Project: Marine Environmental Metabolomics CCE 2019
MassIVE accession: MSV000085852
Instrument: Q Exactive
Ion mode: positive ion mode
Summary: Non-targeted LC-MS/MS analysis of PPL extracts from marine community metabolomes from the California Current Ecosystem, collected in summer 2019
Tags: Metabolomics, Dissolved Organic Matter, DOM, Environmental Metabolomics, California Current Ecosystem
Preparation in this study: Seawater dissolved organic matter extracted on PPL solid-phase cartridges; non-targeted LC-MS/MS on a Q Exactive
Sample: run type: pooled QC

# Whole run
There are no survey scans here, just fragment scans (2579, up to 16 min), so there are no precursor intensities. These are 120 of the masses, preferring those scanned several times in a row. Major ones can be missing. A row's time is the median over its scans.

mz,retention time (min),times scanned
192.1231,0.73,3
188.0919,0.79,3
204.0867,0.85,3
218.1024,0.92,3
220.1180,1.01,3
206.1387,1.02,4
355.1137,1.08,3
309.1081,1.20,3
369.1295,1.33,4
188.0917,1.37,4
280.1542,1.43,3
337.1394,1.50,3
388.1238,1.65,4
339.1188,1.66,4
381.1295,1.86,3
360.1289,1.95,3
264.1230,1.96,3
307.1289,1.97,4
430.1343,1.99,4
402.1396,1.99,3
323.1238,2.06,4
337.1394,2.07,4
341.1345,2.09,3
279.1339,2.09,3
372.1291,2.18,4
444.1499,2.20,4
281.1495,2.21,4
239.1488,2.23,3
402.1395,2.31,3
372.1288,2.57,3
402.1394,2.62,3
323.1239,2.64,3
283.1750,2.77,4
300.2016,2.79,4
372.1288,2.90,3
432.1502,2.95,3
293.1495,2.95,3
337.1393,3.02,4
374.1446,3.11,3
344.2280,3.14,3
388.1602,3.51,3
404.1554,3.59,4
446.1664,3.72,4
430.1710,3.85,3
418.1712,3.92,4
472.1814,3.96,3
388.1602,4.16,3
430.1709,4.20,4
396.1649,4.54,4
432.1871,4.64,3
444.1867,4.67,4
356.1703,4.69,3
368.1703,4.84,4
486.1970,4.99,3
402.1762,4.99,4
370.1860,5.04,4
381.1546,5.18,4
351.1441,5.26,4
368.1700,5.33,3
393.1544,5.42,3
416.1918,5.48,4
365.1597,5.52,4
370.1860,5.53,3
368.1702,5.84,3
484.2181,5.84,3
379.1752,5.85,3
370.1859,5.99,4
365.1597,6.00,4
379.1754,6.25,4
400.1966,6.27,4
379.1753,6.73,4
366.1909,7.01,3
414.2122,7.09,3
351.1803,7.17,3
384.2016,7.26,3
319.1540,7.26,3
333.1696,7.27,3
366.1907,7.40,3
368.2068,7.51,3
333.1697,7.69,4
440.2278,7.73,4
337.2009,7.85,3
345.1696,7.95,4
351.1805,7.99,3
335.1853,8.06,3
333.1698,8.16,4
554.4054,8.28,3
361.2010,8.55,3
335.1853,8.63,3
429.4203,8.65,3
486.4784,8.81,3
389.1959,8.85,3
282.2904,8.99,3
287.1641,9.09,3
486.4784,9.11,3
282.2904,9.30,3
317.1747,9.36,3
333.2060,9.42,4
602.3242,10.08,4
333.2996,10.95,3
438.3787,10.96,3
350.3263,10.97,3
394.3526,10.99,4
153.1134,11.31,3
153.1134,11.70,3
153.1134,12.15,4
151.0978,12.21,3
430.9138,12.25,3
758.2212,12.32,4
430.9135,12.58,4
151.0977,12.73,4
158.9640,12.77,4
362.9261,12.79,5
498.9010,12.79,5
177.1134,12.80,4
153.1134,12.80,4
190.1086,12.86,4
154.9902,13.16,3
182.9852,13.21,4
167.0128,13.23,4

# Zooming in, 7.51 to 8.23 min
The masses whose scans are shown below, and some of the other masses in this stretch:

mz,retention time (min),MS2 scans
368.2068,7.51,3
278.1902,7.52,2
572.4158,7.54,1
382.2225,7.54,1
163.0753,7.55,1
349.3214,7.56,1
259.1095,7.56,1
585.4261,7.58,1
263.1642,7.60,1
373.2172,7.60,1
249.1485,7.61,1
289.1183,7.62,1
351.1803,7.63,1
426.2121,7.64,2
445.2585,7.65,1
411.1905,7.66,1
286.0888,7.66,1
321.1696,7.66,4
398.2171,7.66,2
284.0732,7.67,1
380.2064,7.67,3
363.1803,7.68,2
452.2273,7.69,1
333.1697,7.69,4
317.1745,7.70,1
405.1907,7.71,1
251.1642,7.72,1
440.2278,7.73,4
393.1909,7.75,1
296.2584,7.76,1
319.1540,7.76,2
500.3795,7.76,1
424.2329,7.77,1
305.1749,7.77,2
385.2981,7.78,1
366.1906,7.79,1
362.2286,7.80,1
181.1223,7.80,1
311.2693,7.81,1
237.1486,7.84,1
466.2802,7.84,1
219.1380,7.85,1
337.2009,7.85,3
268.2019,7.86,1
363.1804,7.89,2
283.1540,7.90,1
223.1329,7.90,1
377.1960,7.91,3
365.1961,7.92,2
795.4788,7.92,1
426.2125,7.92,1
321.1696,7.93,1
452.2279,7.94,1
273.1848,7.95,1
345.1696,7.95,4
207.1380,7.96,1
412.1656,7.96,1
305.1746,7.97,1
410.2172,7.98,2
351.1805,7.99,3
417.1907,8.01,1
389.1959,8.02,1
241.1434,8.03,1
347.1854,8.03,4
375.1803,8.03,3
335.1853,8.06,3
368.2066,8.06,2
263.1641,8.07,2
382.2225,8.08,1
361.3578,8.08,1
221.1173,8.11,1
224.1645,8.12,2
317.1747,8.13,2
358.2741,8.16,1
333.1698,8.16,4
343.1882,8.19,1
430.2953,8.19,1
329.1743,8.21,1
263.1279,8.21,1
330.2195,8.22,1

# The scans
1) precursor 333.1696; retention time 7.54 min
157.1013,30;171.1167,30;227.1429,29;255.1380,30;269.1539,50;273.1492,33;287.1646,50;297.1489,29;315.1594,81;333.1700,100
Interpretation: The ion is C19H25O5+. Confidence 1.00.
Annotated peaks:
  157.1013 C12H13+
  171.1167 C13H15+
  227.1429 C16H19O+
  255.1380 C17H19O2+ (C2H6O3 lost)
  269.1539 C18H21O2+ (CH2O2 + H2O lost)
  273.1492 C17H21O3+ (C2H4O2 lost)
  287.1646 C18H23O3+ (CH2O2 lost)
  297.1489 C19H21O3+ (2 H2O lost)
  315.1594 C19H23O4+ (H2O lost)
  333.1700 C19H25O5+ (precursor)

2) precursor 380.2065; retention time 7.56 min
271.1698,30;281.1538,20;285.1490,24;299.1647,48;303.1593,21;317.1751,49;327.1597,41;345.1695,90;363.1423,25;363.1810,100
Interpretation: Ion C20H30NO6+, likely [M+NH4]+ of C20H26O6; structure open. Confidence 0.99.
Annotated peaks:
  271.1698 C18H23O2+
  281.1538 C19H21O2+
  285.1490 C18H21O3+
  299.1647 C19H23O3+
  303.1593 C18H23O4+ (C2H7NO2 lost)
  317.1751 C19H25O4+ (CH5NO2 lost)
  327.1597 C20H23O4+ (2 H2O + NH3 lost)
  363.1810 C20H27O6+ (NH3 lost)

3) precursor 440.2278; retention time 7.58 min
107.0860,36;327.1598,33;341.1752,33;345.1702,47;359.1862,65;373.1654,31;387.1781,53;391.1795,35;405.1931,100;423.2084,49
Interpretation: Ion C22H34NO8+, likely [M+NH4]+ of C22H30O8; structure open. Confidence 0.96.
Annotated peaks:
  107.0860 C8H11+
  327.1598 C20H23O4+
  341.1752 C21H25O4+
  345.1702 C20H25O5+
  359.1862 C21H27O5+
  373.1654 C21H25O6+
  405.1931 C22H29O7+ (H2O + NH3 lost)

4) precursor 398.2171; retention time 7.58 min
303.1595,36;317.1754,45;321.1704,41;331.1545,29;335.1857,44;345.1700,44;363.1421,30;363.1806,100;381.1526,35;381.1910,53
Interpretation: Ion C20H32NO7+, likely [M+NH4]+ of C20H28O7; structure open. Confidence 0.96.
Annotated peaks:
  303.1595 C18H23O4+
  317.1754 C19H25O4+
  321.1704 C18H25O5+ (C2H7NO2 lost)
  331.1545 C19H23O5+
  335.1857 C19H27O5+ (CH5NO2 lost)
  345.1700 C20H25O5+ (2 H2O + NH3 lost)
  363.1806 C20H27O6+ (H2O + NH3 lost)
  381.1910 C20H29O7+ (NH3 lost)

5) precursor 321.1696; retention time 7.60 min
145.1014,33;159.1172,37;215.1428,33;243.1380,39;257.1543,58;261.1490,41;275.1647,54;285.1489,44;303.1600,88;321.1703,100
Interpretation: The ion is C18H25O5+. Confidence 1.00.
Annotated peaks:
  159.1172 C12H15+
  243.1380 C16H19O2+ (C2H6O3 lost)
  257.1543 C17H21O2+ (CH2O2 + H2O lost)
  261.1490 C16H21O3+ (C2H4O2 lost)
  275.1647 C17H23O3+ (CH2O2 lost)
  285.1489 C18H21O3+ (2 H2O lost)
  303.1600 C18H23O4+ (H2O lost)
  321.1703 C18H25O5+ (precursor)

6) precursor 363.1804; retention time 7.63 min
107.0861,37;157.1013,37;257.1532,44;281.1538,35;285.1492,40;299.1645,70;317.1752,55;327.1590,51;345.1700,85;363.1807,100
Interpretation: The ion is C20H27O6+. Confidence 1.00.
Annotated peaks:
  107.0861 C8H11+
  157.1013 C12H13+
  281.1538 C19H21O2+
  285.1492 C18H21O3+ (C2H6O3 lost)
  299.1645 C19H23O3+ (CH2O2 + H2O lost)
  317.1752 C19H25O4+ (CH2O2 lost)
  345.1700 C20H25O5+ (H2O lost)
  363.1807 C20H27O6+ (precursor)

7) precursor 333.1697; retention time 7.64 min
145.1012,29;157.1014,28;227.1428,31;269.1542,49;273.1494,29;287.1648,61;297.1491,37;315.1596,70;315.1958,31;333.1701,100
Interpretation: The ion is C19H25O5+. Confidence 1.00.
Annotated peaks:
  157.1014 C12H13+
  269.1542 C18H21O2+ (CH2O2 + H2O lost)
  273.1494 C17H21O3+ (C2H4O2 lost)
  287.1648 C18H23O3+ (CH2O2 lost)
  297.1491 C19H21O3+ (2 H2O lost)
  315.1596 C19H23O4+ (H2O lost)
  333.1701 C19H25O5+ (precursor)

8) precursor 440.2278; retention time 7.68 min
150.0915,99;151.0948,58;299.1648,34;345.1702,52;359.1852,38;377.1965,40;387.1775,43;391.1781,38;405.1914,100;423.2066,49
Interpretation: The ion is C22H34NO8+. Confidence 1.00.
Annotated peaks:
  150.0915 C9H12NO+
  299.1648 C19H23O3+
  345.1702 C20H25O5+
  377.1965 C21H29O6+ (CH5NO2 lost)
  405.1914 C22H29O7+ (H2O + NH3 lost)

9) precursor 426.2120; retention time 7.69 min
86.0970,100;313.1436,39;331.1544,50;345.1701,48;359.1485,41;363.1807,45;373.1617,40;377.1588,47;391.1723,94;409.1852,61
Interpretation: The ion is C21H32NO8+. Confidence 1.00.
Annotated peaks:
  313.1436 C19H21O4+
  331.1544 C19H23O5+
  345.1701 C20H25O5+
  363.1807 C20H27O6+ (CH5NO2 lost)

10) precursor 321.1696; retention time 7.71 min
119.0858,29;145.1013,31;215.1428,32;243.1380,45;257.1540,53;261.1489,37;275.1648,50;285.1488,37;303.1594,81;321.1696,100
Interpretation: The ion is C18H25O5+. Confidence 1.00.
Annotated peaks:
  119.0858 C9H11+
  215.1428 C15H19O+
  243.1380 C16H19O2+ (C2H6O3 lost)
  257.1540 C17H21O2+ (CH2O2 + H2O lost)
  261.1489 C16H21O3+ (C2H4O2 lost)
  275.1648 C17H23O3+ (CH2O2 lost)
  285.1488 C18H21O3+ (2 H2O lost)
  303.1594 C18H23O4+ (H2O lost)
  321.1696 C18H25O5+ (precursor)

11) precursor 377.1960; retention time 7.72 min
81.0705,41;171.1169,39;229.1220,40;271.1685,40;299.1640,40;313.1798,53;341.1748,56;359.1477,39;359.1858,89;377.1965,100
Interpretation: The ion is C21H29O6+. Confidence 1.00.
Annotated peaks:
  81.0705 C6H9+
  171.1169 C13H15+
  341.1748 C21H25O4+ (2 H2O lost)
  359.1858 C21H27O5+ (H2O lost)
  377.1965 C21H29O6+ (precursor)

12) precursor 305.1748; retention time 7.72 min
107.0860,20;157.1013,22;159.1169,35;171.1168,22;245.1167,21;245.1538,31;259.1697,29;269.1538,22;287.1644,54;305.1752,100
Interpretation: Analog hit: parthenolide | C=C1C(=O)OC2C1CCC(C)=CCCC1(C)OC21 | [M+H]+ | delta +56.0262 | +C3H4O. 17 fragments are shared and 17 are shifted. Ion C18H25O4+, neutral C18H24O4. Treat the relationship as a lead only.
Annotated peaks:
  107.0860 C8H11+
  157.1013 C12H13+
  159.1169 C12H15+
  171.1168 C13H15+
  245.1538 C16H21O2+ (C2H4O2 lost)
  259.1697 C17H23O2+ (CH2O2 lost)
  269.1538 C18H21O2+ (2 H2O lost)
  287.1644 C18H23O3+ (H2O lost)
  305.1752 C18H25O4+ (precursor)

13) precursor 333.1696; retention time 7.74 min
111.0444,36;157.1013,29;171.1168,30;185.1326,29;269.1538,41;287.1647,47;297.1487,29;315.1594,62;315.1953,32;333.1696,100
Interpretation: The ion is C19H25O5+. Confidence 1.00.
Annotated peaks:
  111.0444 C6H7O2+
  157.1013 C12H13+
  171.1168 C13H15+
  185.1326 C14H17+
  269.1538 C18H21O2+ (CH2O2 + H2O lost)
  287.1647 C18H23O3+ (CH2O2 lost)
  297.1487 C19H21O3+ (2 H2O lost)
  315.1594 C19H23O4+ (H2O lost)
  333.1696 C19H25O5+ (precursor)

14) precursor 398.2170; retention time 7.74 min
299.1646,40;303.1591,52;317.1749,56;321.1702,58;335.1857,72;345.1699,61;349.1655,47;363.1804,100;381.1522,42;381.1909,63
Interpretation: The ion is C20H32NO7+. Confidence 1.00.
Annotated peaks:
  299.1646 C19H23O3+
  317.1749 C19H25O4+
  321.1702 C18H25O5+ (C2H7NO2 lost)
  335.1857 C19H27O5+ (CH5NO2 lost)
  345.1699 C20H25O5+ (2 H2O + NH3 lost)
  349.1655 C19H25O6+
  363.1804 C20H27O6+ (H2O + NH3 lost)
  381.1909 C20H29O7+ (NH3 lost)

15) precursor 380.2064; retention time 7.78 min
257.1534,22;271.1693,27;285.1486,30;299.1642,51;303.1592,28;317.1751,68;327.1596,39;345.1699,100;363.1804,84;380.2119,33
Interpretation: Ion C20H30NO6+, likely [M+NH4]+ of C20H26O6; structure open. Confidence 0.97.
Annotated peaks:
  271.1693 C18H23O2+
  285.1486 C18H21O3+
  299.1642 C19H23O3+
  303.1592 C18H23O4+ (C2H7NO2 lost)
  317.1751 C19H25O4+ (CH5NO2 lost)
  327.1596 C20H23O4+ (2 H2O + NH3 lost)
  345.1699 C20H25O5+ (H2O + NH3 lost)
  363.1804 C20H27O6+ (NH3 lost)
  380.2119 C20H30NO6+ (precursor)

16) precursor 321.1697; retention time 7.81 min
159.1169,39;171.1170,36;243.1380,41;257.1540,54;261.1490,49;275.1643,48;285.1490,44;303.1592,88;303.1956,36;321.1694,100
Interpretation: Ion C18H25O5+, likely [M+H]+ of C18H24O5; structure open. Confidence 0.89.
Annotated peaks:
  159.1169 C12H15+
  171.1170 C13H15+
  243.1380 C16H19O2+ (C2H6O3 lost)
  257.1540 C17H21O2+ (CH2O2 + H2O lost)
  261.1490 C16H21O3+ (C2H4O2 lost)
  275.1643 C17H23O3+ (CH2O2 lost)
  285.1490 C18H21O3+ (2 H2O lost)
  303.1592 C18H23O4+ (H2O lost)
  321.1694 C18H25O5+ (precursor)

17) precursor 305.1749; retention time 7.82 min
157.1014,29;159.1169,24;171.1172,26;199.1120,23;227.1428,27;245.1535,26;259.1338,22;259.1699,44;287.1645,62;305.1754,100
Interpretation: Level 3: related to the [M+H]+ ion of parthenolide, C=C1C(=O)OC2C1CCC(C)=CCCC1(C)OC21, with +C3H4O (+56.0262 Da). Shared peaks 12, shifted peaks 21. Ion C18H25O4+, neutral C18H24O4. The scaffold is a hypothesis.
Annotated peaks:
  157.1014 C12H13+
  159.1169 C12H15+
  171.1172 C13H15+
  199.1120 C14H15O+
  227.1428 C16H19O+ (C2H6O3 lost)
  245.1535 C16H21O2+ (C2H4O2 lost)
  259.1338 C16H19O3+ (C2H6O lost)
  259.1699 C17H23O2+ (CH2O2 lost)
  287.1645 C18H23O3+ (H2O lost)
  305.1754 C18H25O4+ (precursor)

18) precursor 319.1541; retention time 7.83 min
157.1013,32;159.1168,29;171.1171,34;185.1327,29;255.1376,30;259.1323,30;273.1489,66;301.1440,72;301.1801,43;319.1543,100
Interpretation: The ion is C18H23O5+. Confidence 1.00.
Annotated peaks:
  157.1013 C12H13+
  159.1168 C12H15+
  171.1171 C13H15+
  185.1327 C14H17+
  273.1489 C17H21O3+ (CH2O2 lost)
  301.1440 C18H21O4+ (H2O lost)
  319.1543 C18H23O5+ (precursor)

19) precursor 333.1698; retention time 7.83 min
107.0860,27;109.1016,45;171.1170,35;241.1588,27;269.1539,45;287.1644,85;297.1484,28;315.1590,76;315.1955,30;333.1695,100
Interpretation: The ion is C19H25O5+. Confidence 1.00.
Annotated peaks:
  107.0860 C8H11+
  109.1016 C8H13+
  171.1170 C13H15+
  241.1588 C17H21O+ (C2H4O4 lost)
  269.1539 C18H21O2+ (CH2O2 + H2O lost)
  287.1644 C18H23O3+ (CH2O2 lost)
  333.1695 C19H25O5+ (precursor)

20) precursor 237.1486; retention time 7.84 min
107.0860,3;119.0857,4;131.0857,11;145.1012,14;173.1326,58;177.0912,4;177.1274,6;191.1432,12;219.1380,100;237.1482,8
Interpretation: Ion C14H21O3+, likely [M+H]+ of C14H20O3; structure open. Confidence 0.97.
Annotated peaks:
  119.0857 C9H11+
  131.0857 C10H11+
  173.1326 C13H17+ (CH2O2 + H2O lost)
  177.0912 C11H13O2+ (C3H8O lost)
  177.1274 C12H17O+ (C2H4O2 lost)
  191.1432 C13H19O+ (CH2O2 lost)
  219.1380 C14H19O2+ (H2O lost)
  237.1482 C14H21O3+ (precursor)

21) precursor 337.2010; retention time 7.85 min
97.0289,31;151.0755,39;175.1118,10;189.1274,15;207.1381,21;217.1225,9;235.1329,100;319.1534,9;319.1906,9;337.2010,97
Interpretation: The ion is C19H29O5+. Confidence 1.00.
Annotated peaks:
  97.0289 C5H5O2+
  151.0755 C9H11O2+
  175.1118 C12H15O+
  189.1274 C13H17O+
  207.1381 C13H19O2+
  217.1225 C14H17O2+
  235.1329 C14H19O3+
  319.1906 C19H27O4+ (H2O lost)
  337.2010 C19H29O5+ (precursor)

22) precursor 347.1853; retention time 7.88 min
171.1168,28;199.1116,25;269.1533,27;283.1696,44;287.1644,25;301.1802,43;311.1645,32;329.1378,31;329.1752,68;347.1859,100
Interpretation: The ion is C20H27O5+. Confidence 1.00.
Annotated peaks:
  171.1168 C13H15+
  199.1116 C14H15O+
  283.1696 C19H23O2+ (CH2O2 + H2O lost)
  287.1644 C18H23O3+ (C2H4O2 lost)
  301.1802 C19H25O3+ (CH2O2 lost)
  311.1645 C20H23O3+ (2 H2O lost)
  329.1752 C20H25O4+ (H2O lost)
  347.1859 C20H27O5+ (precursor)

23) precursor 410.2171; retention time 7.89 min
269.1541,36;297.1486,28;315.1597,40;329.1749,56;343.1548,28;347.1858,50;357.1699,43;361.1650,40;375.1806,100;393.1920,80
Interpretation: Ion C21H32NO7+, likely [M+NH4]+ of C21H28O7; structure open. Confidence 0.97.
Annotated peaks:
  269.1541 C18H21O2+
  297.1486 C19H21O3+
  315.1597 C19H23O4+
  329.1749 C20H25O4+
  343.1548 C20H23O5+
  347.1858 C20H27O5+ (CH5NO2 lost)
  357.1699 C21H25O5+ (2 H2O + NH3 lost)
  361.1650 C20H25O6+
  375.1806 C21H27O6+ (H2O + NH3 lost)
  393.1920 C21H29O7+ (NH3 lost)

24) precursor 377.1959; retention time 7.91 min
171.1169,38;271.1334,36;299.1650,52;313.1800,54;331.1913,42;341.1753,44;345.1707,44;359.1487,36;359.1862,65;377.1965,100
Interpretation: The ion is C21H29O6+. Confidence 1.00.
Annotated peaks:
  171.1169 C13H15+
  271.1334 C17H19O3+
  299.1650 C19H23O3+ (C2H6O3 lost)
  313.1800 C20H25O3+ (CH2O2 + H2O lost)
  331.1913 C20H27O4+ (CH2O2 lost)
  341.1753 C21H25O4+ (2 H2O lost)
  345.1707 C20H25O5+ (CH4O lost)
  359.1862 C21H27O5+ (H2O lost)
  377.1965 C21H29O6+ (precursor)

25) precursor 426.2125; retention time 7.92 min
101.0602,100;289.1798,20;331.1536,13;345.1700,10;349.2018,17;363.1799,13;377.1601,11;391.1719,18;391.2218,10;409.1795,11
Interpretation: Ion C21H32NO8+, likely [M+NH4]+ of C21H28O8; structure open. Confidence 0.90.
Annotated peaks:
  101.0602 C5H9O2+
  289.1798 C18H25O3+
  345.1700 C20H25O5+
  349.2018 C20H29O5+ (CH3NO3 lost)
  377.1601 C20H25O7+

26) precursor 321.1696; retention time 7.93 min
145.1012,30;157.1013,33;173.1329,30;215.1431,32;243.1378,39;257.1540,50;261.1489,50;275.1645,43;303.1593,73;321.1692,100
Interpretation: Ion C18H25O5+, likely [M+H]+ of C18H24O5; structure open. Confidence 0.88.
Annotated peaks:
  157.1013 C12H13+
  173.1329 C13H17+
  215.1431 C15H19O+
  257.1540 C17H21O2+ (CH2O2 + H2O lost)
  261.1489 C16H21O3+ (C2H4O2 lost)
  275.1645 C17H23O3+ (CH2O2 lost)
  303.1593 C18H23O4+ (H2O lost)
  321.1692 C18H25O5+ (precursor)

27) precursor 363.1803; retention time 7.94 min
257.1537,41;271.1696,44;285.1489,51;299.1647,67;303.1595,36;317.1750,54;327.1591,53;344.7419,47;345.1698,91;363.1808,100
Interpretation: The ion is C20H27O6+. Confidence 1.00.
Annotated peaks:
  257.1537 C17H21O2+
  271.1696 C18H23O2+ (C2H4O4 lost)
  285.1489 C18H21O3+ (C2H6O3 lost)
  299.1647 C19H23O3+ (CH2O2 + H2O lost)
  303.1595 C18H23O4+ (C2H4O2 lost)
  317.1750 C19H25O4+ (CH2O2 lost)
  327.1591 C20H23O4+ (2 H2O lost)
  345.1698 C20H25O5+ (H2O lost)
  363.1808 C20H27O6+ (precursor)

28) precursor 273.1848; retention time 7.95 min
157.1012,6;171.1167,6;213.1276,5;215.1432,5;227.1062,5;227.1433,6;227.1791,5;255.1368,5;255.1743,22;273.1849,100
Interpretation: The ion is C18H25O2+. Confidence 1.00.
Ranked candidates:
  CC(=O)C=CC=C(C=CC1=C(C)CC(O)CC1(C)C)CO as [M+H-H2O]+, p=0.07
  CC1=C2CC3CC(CO)C4CC=CC(C1=O)C24C3(C)C as [M+H]+, p=0.06
  C=CC=CC=C(C)C=CC1=C(C)C(=O)C(O)CC1(C)C as [M+H]+, p=0.04
  none of these, p=0.83
Annotated peaks:
  157.1012 C12H13+
  171.1167 C13H15+
  213.1276 C15H17O+ (C3H8O lost)
  215.1432 C15H19O+ (C3H6O lost)
  227.1433 C16H19O+ (C2H6O lost)
  255.1743 C18H23O+ (H2O lost)
  273.1849 C18H25O2+ (precursor)

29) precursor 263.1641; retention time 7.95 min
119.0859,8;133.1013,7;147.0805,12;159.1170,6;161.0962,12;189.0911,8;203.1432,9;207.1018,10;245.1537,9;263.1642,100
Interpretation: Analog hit: Terrecyclic Acid | C=C1C(=O)CC2C3CCC(C(=O)O)C12CC3(C)C | [M+H]+ | delta +14.0157 | +CH2. 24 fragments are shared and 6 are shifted. Formula C16H22O3, [M+H]+. The formula is firmer than the structure.
Annotated peaks:
  119.0859 C9H11+
  147.0805 C10H11O+
  159.1170 C12H15+
  161.0962 C11H13O+
  189.0911 C12H13O2+ (C4H10O lost)
  203.1432 C14H19O+ (C2H4O2 lost)
  207.1018 C12H15O3+ (C4H8 lost)
  245.1537 C16H21O2+ (H2O lost)
  263.1642 C16H23O3+ (precursor)

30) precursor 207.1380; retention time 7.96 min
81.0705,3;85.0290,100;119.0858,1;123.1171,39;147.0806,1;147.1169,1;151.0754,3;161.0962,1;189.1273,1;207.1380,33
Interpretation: The ion is C13H19O2+. Confidence 1.00.
Annotated peaks:
  85.0290 C4H5O2+
  123.1171 C9H15+ (C4H4O2 lost)
  207.1380 C13H19O2+ (precursor)

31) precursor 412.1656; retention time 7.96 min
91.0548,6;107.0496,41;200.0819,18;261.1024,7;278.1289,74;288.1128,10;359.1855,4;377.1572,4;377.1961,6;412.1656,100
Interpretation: C25H21N3O3, seen as [M+H]+; assigned to Coelenteramide, O=C(Cc1ccc(O)cc1)Nc1ncc(-c2ccc(O)cc2)nc1Cc1ccccc1. Confidence 0.99. Class: Benzene and substituted derivatives.
Ranked candidates for C25H21N3O3 [M+H]+:
  Coelenteramide, O=C(Cc1ccc(O)cc1)Nc1ncc(-c2ccc(O)cc2)nc1Cc1ccccc1, p=0.99
  none of these, p=0.01
Annotated peaks:
  91.0548 C7H7+ benzyl/tropylium
  107.0496 C7H7O+ hydroxybenzyl
  200.0819 C11H10N3O+
  261.1024 C17H13N2O+ from *c1ncc(-c2ccc(O)cc2)nc1Cc1ccccc1
  278.1289 C17H16N3O+ from *Nc1ncc(-c2ccc(O)cc2)nc1Cc1ccccc1
  412.1656 C25H22N3O3+ (precursor)

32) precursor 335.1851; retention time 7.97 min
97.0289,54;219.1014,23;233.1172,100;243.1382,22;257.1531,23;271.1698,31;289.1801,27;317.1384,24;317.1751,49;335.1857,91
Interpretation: The ion is C19H27O5+. Confidence 1.00.
Annotated peaks:
  97.0289 C5H5O2+
  219.1014 C13H15O3+
  233.1172 C14H17O3+
  243.1382 C16H19O2+ (C3H8O3 lost)
  271.1698 C18H23O2+ (CH2O2 + H2O lost)
  289.1801 C18H25O3+ (CH2O2 lost)
  317.1751 C19H25O4+ (H2O lost)
  335.1857 C19H27O5+ (precursor)

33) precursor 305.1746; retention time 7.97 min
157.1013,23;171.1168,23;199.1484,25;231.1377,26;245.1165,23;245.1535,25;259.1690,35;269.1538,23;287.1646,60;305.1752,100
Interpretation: The ion is C18H25O4+. Confidence 0.99.
Ranked candidates for C18H24O4 [M+H]+:
  C=C1CCC(C2CC(=O)OC2=O)C(=O)CCC2C1CC2(C)C, p=0.15
  CC1=CC(=O)C(C)(CCC(=O)O)C2C3CC4CC12CC4(C)O3, p=0.06
  Tanzawaic acid F, CC1C=CC2CC(C(=O)O)CC(C)C2C1C=CC=CC(=O)O, p=0.03
  CC(C)C12OC1C=C1C3(C)CCC(O)CC3CC3OC13C2=O, p=0.03
  none of these, p=0.73
Annotated peaks:
  157.1013 C12H13+
  171.1168 C13H15+
  199.1484 C15H19+
  245.1535 C16H21O2+ (C2H4O2 lost)
  269.1538 C18H21O2+ (2 H2O lost)
  287.1646 C18H23O3+ (H2O lost)
  305.1752 C18H25O4+ (precursor)

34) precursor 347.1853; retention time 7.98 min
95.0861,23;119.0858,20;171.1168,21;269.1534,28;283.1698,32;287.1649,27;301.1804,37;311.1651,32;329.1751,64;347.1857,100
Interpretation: The ion is C20H27O5+. Confidence 1.00.
Annotated peaks:
  95.0861 C7H11+
  119.0858 C9H11+
  171.1168 C13H15+
  283.1698 C19H23O2+ (CH2O2 + H2O lost)
  287.1649 C18H23O3+ (C2H4O2 lost)
  301.1804 C19H25O3+ (CH2O2 lost)
  311.1651 C20H23O3+ (2 H2O lost)
  329.1751 C20H25O4+ (H2O lost)
  347.1857 C20H27O5+ (precursor)

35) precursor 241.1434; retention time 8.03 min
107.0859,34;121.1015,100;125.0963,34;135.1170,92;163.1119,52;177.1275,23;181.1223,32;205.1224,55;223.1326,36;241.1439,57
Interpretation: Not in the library, but it fragments like 12-hydroxyjasmonic acid (O=C(O)CC1CCC(=O)C1CC=CCCO) offset by +14.0157 = +CH2. 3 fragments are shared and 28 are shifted. Likely C13H20O4, observed as [M+H]+. The formula is firmer than the structure.
Annotated peaks:
  107.0859 C8H11+
  121.1015 C9H13+
  135.1170 C10H15+
  163.1119 C11H15O+ (C2H6O3 lost)
  177.1275 C12H17O+ (CH2O2 + H2O lost)
  181.1223 C11H17O2+ (C2H4O2 lost)
  205.1224 C13H17O2+ (2 H2O lost)
  241.1439 C13H21O4+ (precursor)

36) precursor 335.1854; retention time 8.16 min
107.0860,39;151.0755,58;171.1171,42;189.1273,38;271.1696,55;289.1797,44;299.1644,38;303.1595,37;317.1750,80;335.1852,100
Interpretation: The ion is C19H27O5+. Confidence 0.99.
Annotated peaks:
  107.0860 C8H11+
  151.0755 C9H11O2+
  171.1171 C13H15+
  189.1273 C13H17O+
  271.1696 C18H23O2+ (CH2O2 + H2O lost)
  299.1644 C19H23O3+ (2 H2O lost)
  303.1595 C18H23O4+ (CH4O lost)
  317.1750 C19H25O4+ (H2O lost)
  335.1852 C19H27O5+ (precursor)

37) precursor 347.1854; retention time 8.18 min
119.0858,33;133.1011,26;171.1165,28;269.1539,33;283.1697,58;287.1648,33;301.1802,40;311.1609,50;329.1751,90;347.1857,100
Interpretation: The ion is C20H27O5+. Confidence 1.00.
Annotated peaks:
  119.0858 C9H11+
  171.1165 C13H15+
  269.1539 C18H21O2+ (C2H6O3 lost)
  283.1697 C19H23O2+ (CH2O2 + H2O lost)
  287.1648 C18H23O3+ (C2H4O2 lost)
  301.1802 C19H25O3+ (CH2O2 lost)
  329.1751 C20H25O4+ (H2O lost)
  347.1857 C20H27O5+ (precursor)

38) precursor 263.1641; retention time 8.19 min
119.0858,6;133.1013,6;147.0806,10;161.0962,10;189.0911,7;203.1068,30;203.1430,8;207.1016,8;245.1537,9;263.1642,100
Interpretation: The ion is C16H23O3+. Confidence 1.00.
Annotated peaks:
  119.0858 C9H11+
  147.0806 C10H11O+
  161.0962 C11H13O+
  189.0911 C12H13O2+ (C4H10O lost)
  203.1068 C13H15O2+ (C3H8O lost)
  203.1430 C14H19O+ (C2H4O2 lost)
  207.1016 C12H15O3+ (C4H8 lost)
  245.1537 C16H21O2+ (H2O lost)
  263.1642 C16H23O3+ (precursor)

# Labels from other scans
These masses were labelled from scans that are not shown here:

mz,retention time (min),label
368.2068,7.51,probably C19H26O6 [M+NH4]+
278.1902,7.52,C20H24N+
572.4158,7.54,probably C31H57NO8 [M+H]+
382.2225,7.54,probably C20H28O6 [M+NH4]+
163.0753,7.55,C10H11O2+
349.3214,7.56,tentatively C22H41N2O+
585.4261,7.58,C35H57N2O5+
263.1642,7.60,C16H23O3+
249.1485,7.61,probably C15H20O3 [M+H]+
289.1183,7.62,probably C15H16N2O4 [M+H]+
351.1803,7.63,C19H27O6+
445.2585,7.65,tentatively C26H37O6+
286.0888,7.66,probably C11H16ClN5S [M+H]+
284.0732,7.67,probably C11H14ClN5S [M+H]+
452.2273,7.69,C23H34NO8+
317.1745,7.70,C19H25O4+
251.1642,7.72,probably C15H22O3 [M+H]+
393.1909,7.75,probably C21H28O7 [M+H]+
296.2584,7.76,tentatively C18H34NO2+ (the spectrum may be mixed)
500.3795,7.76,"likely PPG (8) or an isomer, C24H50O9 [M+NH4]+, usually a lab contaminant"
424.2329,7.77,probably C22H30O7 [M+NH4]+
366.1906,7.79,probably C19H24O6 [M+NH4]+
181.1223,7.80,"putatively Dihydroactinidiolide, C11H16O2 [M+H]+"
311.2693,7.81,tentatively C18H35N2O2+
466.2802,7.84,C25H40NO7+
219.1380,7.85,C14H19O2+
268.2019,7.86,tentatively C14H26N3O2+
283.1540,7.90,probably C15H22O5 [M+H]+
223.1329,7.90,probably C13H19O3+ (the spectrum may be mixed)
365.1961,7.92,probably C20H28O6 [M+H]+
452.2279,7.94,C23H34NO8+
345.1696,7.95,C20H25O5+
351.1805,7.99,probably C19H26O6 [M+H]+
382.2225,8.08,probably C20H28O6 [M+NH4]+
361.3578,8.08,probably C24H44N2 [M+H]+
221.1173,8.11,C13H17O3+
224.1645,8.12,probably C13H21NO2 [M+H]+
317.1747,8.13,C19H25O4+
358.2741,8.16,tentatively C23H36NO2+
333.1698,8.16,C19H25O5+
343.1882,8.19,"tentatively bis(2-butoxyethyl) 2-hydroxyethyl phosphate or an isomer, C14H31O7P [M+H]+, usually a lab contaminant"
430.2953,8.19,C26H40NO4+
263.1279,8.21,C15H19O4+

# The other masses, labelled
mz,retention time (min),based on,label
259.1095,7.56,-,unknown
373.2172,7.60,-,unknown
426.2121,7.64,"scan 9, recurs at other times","C21H32NO8+ (perhaps background, or a peak's tail)"
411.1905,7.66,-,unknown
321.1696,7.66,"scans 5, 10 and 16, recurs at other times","probably C18H24O5 [M+H]+ (perhaps background, or a peak's tail)"
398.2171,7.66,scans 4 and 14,probably C20H28O7 [M+NH4]+
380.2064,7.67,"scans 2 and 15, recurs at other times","probably C20H26O6 [M+NH4]+ (perhaps background, or a peak's tail)"
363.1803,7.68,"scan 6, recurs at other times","C20H27O6+ (perhaps background, or a peak's tail)"
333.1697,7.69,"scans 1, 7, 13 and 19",C19H25O5+
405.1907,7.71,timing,probably [M+H-H2O]+ of the molecule that gives 440.2278 (C22H30O8)
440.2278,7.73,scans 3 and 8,probably C22H30O8 [M+NH4]+
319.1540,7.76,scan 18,C18H23O5+
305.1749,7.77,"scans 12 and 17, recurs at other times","probably C18H24O4 [M+H]+ (perhaps background, or a peak's tail)"
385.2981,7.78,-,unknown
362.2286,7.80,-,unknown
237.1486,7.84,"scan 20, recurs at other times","probably C14H20O3 [M+H]+ (perhaps background, or a peak's tail)"
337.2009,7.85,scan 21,C19H29O5+
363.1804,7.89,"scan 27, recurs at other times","C20H27O6+ (perhaps background, or a peak's tail)"
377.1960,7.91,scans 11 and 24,C21H29O6+
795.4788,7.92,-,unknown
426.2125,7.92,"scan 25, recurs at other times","probably C21H28O8 [M+NH4]+ (perhaps background, or a peak's tail)"
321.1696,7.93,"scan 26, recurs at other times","probably C18H24O5 [M+H]+ (perhaps background, or a peak's tail)"
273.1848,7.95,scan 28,C18H25O2+
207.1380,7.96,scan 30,C13H19O2+
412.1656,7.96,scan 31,"Coelenteramide, C25H21N3O3 [M+H]+"
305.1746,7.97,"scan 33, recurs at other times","C18H25O4+ (perhaps background, or a peak's tail)"
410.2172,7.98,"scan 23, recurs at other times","probably C21H28O7 [M+NH4]+ (perhaps background, or a peak's tail)"
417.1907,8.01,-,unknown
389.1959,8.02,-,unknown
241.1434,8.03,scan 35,probably C13H20O4 [M+H]+
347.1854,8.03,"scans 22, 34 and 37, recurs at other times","C20H27O5+ (perhaps background, or a peak's tail)"
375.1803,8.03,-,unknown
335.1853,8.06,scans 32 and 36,C19H27O5+
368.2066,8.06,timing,probably [M+NH4]+ of the molecule that gives 351.1805 (C19H26O6)
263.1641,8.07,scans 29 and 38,probably C16H22O3 [M+H]+
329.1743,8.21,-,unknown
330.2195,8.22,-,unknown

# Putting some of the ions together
- At 7.73 min, 2 masses probably come from one molecule, C22H30O8: 440.2278 [M+NH4]+ and 405.1907 [M+H-H2O]+.
- At 7.99 min, 2 masses probably come from one molecule, C19H26O6: 351.1805 [M+H]+ and 368.2066 [M+NH4]+.